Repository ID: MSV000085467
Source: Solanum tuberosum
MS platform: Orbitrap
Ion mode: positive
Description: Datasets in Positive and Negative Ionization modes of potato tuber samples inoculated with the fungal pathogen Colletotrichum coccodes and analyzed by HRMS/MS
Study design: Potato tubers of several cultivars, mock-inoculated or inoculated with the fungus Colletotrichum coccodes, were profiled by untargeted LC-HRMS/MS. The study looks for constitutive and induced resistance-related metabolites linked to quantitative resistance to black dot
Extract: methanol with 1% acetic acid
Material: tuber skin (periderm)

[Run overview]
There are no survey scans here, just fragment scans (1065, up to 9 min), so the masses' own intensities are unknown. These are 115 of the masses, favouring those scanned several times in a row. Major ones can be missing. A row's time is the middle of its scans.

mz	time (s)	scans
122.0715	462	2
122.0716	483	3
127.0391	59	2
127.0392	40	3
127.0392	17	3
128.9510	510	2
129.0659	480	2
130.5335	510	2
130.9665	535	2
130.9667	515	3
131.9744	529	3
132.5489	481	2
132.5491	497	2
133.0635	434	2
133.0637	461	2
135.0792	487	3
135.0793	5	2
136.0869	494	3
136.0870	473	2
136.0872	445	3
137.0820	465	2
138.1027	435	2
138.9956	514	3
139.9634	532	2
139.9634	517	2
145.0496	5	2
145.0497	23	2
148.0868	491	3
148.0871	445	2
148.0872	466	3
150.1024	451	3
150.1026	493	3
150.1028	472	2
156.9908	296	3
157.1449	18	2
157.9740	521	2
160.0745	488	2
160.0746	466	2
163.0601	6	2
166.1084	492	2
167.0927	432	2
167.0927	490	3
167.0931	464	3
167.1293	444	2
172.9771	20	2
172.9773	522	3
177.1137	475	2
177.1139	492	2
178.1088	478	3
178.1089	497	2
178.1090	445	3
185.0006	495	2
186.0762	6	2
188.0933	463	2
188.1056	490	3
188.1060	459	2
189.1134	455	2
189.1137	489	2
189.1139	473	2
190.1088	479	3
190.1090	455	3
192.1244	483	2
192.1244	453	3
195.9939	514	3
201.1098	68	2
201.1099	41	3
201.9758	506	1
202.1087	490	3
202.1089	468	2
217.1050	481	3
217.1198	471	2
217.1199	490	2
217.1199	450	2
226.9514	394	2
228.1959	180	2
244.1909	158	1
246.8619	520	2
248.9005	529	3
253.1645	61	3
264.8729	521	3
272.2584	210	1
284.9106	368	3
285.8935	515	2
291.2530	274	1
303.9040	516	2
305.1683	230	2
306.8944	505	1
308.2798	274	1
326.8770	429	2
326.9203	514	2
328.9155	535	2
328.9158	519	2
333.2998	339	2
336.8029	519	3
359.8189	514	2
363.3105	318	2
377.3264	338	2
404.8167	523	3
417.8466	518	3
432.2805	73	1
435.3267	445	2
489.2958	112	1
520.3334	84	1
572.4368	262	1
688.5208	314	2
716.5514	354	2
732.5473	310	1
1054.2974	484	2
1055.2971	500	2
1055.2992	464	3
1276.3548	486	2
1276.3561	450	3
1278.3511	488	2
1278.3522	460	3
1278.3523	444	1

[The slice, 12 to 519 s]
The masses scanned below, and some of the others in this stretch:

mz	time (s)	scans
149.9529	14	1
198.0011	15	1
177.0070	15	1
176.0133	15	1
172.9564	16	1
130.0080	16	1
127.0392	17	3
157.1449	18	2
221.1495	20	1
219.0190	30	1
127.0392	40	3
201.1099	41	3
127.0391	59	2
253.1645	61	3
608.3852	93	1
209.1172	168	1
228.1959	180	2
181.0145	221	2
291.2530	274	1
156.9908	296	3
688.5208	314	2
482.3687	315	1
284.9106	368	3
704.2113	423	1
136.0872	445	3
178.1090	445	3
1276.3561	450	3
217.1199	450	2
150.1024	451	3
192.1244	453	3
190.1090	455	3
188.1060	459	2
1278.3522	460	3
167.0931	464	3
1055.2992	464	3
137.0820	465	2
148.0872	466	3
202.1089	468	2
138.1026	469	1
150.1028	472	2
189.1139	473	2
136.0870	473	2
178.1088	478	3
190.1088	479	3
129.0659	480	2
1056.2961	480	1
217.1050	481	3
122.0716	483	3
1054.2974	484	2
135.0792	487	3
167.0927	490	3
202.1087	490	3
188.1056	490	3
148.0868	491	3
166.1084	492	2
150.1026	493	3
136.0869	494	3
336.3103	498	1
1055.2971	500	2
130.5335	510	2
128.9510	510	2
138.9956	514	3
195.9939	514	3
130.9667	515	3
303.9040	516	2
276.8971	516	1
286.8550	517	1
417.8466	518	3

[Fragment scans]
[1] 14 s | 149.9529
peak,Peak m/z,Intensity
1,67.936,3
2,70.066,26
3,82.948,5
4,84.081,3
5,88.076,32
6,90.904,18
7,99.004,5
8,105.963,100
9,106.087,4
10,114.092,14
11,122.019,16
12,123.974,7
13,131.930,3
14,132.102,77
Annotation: Mass differences fit CO2 to 105.963.

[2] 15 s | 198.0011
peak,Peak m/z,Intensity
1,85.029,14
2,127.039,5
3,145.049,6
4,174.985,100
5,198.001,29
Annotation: Likely iron adduct ion: FeC10H8N+. (p = 0.78)

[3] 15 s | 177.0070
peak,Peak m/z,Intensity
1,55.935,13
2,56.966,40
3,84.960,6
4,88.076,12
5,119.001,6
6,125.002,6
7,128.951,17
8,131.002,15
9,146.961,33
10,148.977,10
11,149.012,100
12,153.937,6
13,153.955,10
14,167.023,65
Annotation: Likely metal adduct ion. (p = 0.85)

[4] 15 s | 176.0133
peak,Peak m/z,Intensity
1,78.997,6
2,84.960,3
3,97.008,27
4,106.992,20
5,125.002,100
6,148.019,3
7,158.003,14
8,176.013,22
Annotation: Mass differences fit H2O to 158.003. Candidate ion formulas, none certain: C4H6N3O3S+, score 0.41.

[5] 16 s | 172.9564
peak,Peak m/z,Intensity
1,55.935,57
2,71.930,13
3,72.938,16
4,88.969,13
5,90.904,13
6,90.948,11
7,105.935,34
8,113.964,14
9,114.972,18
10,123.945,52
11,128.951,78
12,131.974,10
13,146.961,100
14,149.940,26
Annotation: Likely inorganic or metal-containing ion. (p = 0.80)

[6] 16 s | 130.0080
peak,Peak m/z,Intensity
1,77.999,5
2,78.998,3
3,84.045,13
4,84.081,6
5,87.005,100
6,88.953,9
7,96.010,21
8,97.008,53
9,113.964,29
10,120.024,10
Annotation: Unknown.

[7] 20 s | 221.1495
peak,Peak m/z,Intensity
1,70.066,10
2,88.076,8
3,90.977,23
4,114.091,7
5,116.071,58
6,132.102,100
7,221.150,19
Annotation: C9H21N2O4+; most likely C9H20N2O4 as [M+H]+. No structure assigned. (p = 0.99). Likely class: Carboxylic acids and derivatives.
Annotated peaks: 70.066 = C4H8N+; 88.076 = C4H10NO+; 114.091 = C6H12NO+; 116.071 = C5H10NO2+; 132.102 = C6H14NO2+ (loss of C3H7NO2); 221.150 = precursor
Possible structures for C9H20N2O4 [M+H]+ (probability): 2-[bis(2-hydroxyethyl)amino]ethyl 2-aminopropanoate, CC(N)C(=O)OCCN(CCO)CCO, p=0.12; CC(NCCN(CCO)CCO)C(=O)O (in silico), p=0.06; other, p=0.82

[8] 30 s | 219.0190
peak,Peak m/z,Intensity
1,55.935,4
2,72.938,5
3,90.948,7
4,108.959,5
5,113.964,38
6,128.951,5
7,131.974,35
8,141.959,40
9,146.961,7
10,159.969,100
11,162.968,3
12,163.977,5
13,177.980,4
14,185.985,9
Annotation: Likely inorganic or metal-containing ion. (p = 0.80)

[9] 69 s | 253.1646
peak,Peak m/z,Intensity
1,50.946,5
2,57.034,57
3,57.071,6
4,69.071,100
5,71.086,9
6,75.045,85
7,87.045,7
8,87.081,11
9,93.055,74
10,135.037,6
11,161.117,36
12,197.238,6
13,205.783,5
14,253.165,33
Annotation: C11H25O6+; most likely C11H24O6 as [M+H]+. No structure assigned. (p = 0.99).
Annotated peaks: 57.034 = C3H5O+; 57.071 = C4H9+; 69.071 = C5H9+; 71.086 = C5H11+; 75.045 = C3H7O2+; 87.045 = C4H7O2+; 87.081 = C5H11O+; 93.055 = C3H9O3+; 161.117 = C8H17O3+ (loss of C3H8O3); 253.165 = precursor
Possible structures for C11H24O6 [M+H]+ (probability): CC(C)(COCC(O)CO)COCC(O)CO, p=0.18; 3-[5-(2,3-dihydroxypropoxy)pentoxy]propane-1,2-diol, OCC(O)COCCCCCOCC(O)CO, p=0.13; 3-[2-(2,3-dihydroxypropoxymethyl)butoxy]propane-1,2-diol, CCC(COCC(O)CO)COCC(O)CO, p=0.07; other, p=0.62

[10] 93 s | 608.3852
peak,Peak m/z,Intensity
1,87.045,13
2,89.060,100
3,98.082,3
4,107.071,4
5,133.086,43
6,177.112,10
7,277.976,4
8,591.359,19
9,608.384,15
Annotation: HO-PEG13-OH, OCCOCCOCCOCCOCCOCCOCCOCCOCCOCCOCCOCCOCCO; C26H54O14, [M+NH4]+. No standard was run. (p = 0.95). Likely class: Organooxygen compounds.
Annotated peaks: 87.045 = C4H7O2+; 89.060 = C4H9O2+ (piece *CCOCCO); 133.086 = C6H13O3+ (piece *CCOCCOCCO); 591.359 = C26H55O14+ (loss of NH3); 608.384 = precursor
Possible structures for C26H54O14 [M+NH4]+ (probability): HO-PEG13-OH, OCCOCCOCCOCCOCCOCCOCCOCCOCCOCCOCCOCCOCCO, p=0.95; other, p=0.05

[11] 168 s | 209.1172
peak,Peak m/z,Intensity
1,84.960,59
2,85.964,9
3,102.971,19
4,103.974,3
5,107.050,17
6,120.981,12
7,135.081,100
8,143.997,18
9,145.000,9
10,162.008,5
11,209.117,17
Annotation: Composition C12H17O3+; not identified further. Possibly formed in the source. (p = 0.97).
Annotated peaks: 107.050 = C7H7O+; 135.081 = C9H11O+ (loss of C3H6O2); 209.117 = precursor

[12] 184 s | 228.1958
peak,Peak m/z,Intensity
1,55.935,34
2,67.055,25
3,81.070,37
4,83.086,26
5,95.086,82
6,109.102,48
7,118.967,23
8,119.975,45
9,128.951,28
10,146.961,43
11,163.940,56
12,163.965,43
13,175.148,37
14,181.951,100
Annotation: Composition C13H26NO2+; not identified further. A better scan would help confirm this. Some main peaks are unassigned, so the spectrum may be mixed.

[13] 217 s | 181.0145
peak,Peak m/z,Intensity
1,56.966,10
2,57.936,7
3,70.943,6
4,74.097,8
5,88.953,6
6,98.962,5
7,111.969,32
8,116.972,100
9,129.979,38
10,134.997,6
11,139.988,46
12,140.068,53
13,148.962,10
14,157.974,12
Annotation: Likely inorganic or metal-containing ion. (p = 0.80)

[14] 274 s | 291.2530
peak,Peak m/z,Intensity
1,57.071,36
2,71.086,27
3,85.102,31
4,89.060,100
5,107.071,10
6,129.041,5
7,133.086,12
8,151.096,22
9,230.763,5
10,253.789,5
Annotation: Composition C16H35O4+; not identified further. (p = 1.00). Likely class: Organooxygen compounds.
Annotated peaks: 57.071 = C4H9+; 71.086 = C5H11+; 85.102 = C6H13+; 107.071 = C4H11O3+; 151.096 = C6H15O4+

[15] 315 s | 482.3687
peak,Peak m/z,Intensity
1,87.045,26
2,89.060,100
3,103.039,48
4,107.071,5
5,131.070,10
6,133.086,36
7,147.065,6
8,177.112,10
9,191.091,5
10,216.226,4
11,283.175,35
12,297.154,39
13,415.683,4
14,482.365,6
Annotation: C24H52NO8+; most likely C24H48O8 as [M+NH4]+. No structure assigned. (p = 0.96). Likely class: Carboxylic acids and derivatives.
Annotated peaks: 87.045 = C4H7O2+; 89.060 = C4H9O2+; 103.039 = C4H7O3+; 107.071 = C4H11O3+; 131.070 = C6H11O3+; 133.086 = C6H13O3+; 147.065 = C6H11O4+; 177.112 = C8H17O4+; 283.175 = C12H27O7+; 297.154 = C12H25O8+

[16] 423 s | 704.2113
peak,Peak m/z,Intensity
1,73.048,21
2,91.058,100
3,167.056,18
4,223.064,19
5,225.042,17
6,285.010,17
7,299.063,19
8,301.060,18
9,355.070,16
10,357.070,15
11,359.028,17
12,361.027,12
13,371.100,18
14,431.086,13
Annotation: Likely siloxane background ion. (p = 0.95)

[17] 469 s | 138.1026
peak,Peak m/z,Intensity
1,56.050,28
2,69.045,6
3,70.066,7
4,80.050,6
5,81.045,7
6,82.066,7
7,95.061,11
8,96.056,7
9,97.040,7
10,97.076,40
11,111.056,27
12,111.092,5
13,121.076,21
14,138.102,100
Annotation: Composition C7H12N3+; not identified further. (p = 1.00).
Annotated peaks: 56.050 = C3H6N+ (loss of C4H6N2); 69.045 = C3H5N2+ (loss of C4H7N); 70.066 = C4H8N+ (loss of C3H4N2); 80.050 = C5H6N+ (loss of C2H6N2); 81.045 = C4H5N2+ (loss of C3H7N); 82.066 = C5H8N+ (loss of C2H4N2); 95.061 = C5H7N2+ (loss of C2H5N); 96.056 = C4H6N3+ (loss of C3H6); 97.076 = C5H9N2+ (loss of C2H3N); 111.092 = C6H11N2+ (loss of HCN); 121.076 = C7H9N2+ (loss of NH3); 138.102 = precursor

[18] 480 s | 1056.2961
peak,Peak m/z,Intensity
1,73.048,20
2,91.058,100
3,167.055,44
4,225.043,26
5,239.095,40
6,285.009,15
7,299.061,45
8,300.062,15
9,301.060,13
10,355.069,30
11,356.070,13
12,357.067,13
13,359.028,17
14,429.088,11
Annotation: Likely siloxane background ion. (p = 0.95)

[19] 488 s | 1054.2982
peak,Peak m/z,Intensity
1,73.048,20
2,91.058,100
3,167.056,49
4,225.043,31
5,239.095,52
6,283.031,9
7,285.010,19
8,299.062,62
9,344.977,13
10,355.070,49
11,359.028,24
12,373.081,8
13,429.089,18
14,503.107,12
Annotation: Likely siloxane background ion. (p = 0.95)

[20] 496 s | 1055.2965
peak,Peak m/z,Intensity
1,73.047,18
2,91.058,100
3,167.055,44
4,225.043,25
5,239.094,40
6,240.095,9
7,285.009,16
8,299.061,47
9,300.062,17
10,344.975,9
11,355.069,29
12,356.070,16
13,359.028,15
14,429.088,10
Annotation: Likely siloxane background ion. (p = 0.95)

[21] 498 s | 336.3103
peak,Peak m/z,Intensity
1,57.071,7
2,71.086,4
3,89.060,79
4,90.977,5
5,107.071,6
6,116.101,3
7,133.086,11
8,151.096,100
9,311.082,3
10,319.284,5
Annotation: [M+NH4]+ of C18H38O4; a weak lead is Triethylene Glycol Monododecyl Ether, CCCCCCCCCCCCOCCOCCOCCO or something close to it. (p = 0.68). Likely class: Organooxygen compounds.
Annotated peaks: 57.071 = C4H9+; 107.071 = C4H11O3+; 151.096 = C6H15O4+; 319.284 = C18H39O4+ (loss of NH3)

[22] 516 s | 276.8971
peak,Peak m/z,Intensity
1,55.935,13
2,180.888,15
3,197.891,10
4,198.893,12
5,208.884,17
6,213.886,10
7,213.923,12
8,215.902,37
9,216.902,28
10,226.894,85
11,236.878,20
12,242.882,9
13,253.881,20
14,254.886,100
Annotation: Likely inorganic or metal-containing ion. (p = 0.65)

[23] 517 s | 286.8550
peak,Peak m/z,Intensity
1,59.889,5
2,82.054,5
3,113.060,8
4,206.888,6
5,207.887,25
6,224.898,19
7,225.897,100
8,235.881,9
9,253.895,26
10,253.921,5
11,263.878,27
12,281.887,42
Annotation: Likely inorganic or metal-containing ion. (p = 0.65)

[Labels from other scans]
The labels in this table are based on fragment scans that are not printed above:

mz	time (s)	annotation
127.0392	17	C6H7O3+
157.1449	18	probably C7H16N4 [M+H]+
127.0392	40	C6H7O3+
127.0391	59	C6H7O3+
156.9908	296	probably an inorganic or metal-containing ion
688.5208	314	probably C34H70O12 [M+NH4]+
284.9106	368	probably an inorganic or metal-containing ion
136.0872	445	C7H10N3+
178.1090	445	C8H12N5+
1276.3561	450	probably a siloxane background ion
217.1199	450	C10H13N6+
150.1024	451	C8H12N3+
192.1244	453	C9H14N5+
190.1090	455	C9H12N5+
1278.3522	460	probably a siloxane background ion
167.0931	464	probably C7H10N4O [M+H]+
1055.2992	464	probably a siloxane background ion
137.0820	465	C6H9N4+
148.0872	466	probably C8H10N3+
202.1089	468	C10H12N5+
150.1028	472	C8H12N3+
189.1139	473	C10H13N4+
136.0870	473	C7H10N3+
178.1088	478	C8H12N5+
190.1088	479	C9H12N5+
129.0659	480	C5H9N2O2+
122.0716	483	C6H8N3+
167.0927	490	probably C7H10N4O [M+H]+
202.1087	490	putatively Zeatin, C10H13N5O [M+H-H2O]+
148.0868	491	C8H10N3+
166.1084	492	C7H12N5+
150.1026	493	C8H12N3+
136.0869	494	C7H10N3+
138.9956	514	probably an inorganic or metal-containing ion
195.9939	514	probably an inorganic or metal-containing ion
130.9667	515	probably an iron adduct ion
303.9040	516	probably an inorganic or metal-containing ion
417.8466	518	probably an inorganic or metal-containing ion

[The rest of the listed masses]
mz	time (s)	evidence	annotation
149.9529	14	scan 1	no label
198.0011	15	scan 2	probably an iron adduct ion
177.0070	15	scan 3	probably a metal adduct ion
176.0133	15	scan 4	no label
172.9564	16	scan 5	probably an inorganic or metal-containing ion
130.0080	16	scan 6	no label
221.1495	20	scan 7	probably C9H20N2O4 [M+H]+
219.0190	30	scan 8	probably an inorganic or metal-containing ion
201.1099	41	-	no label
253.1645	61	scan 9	probably C11H24O6 [M+H]+
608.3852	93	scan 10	HO-PEG13-OH, C26H54O14 [M+NH4]+, usually a lab contaminant
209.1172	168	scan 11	probably C12H17O3+
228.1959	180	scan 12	probably C13H26NO2+ (the spectrum may be mixed)
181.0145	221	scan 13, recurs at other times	probably an inorganic or metal-containing ion (perhaps background, or a peak's tail)
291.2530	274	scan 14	C16H35O4+
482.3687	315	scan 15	probably C24H48O8 [M+NH4]+
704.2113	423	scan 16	probably a siloxane background ion
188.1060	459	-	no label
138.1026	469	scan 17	C7H12N3+
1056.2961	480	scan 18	probably a siloxane background ion
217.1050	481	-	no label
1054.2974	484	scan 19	probably a siloxane background ion
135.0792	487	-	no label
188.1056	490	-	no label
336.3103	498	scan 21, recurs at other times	tentatively Triethylene Glycol Monododecyl Ether or an isomer, C18H38O4 [M+NH4]+, usually a lab contaminant (perhaps background, or a peak's tail)
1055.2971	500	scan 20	probably a siloxane background ion
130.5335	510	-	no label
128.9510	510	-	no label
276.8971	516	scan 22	probably an inorganic or metal-containing ion
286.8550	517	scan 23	probably an inorganic or metal-containing ion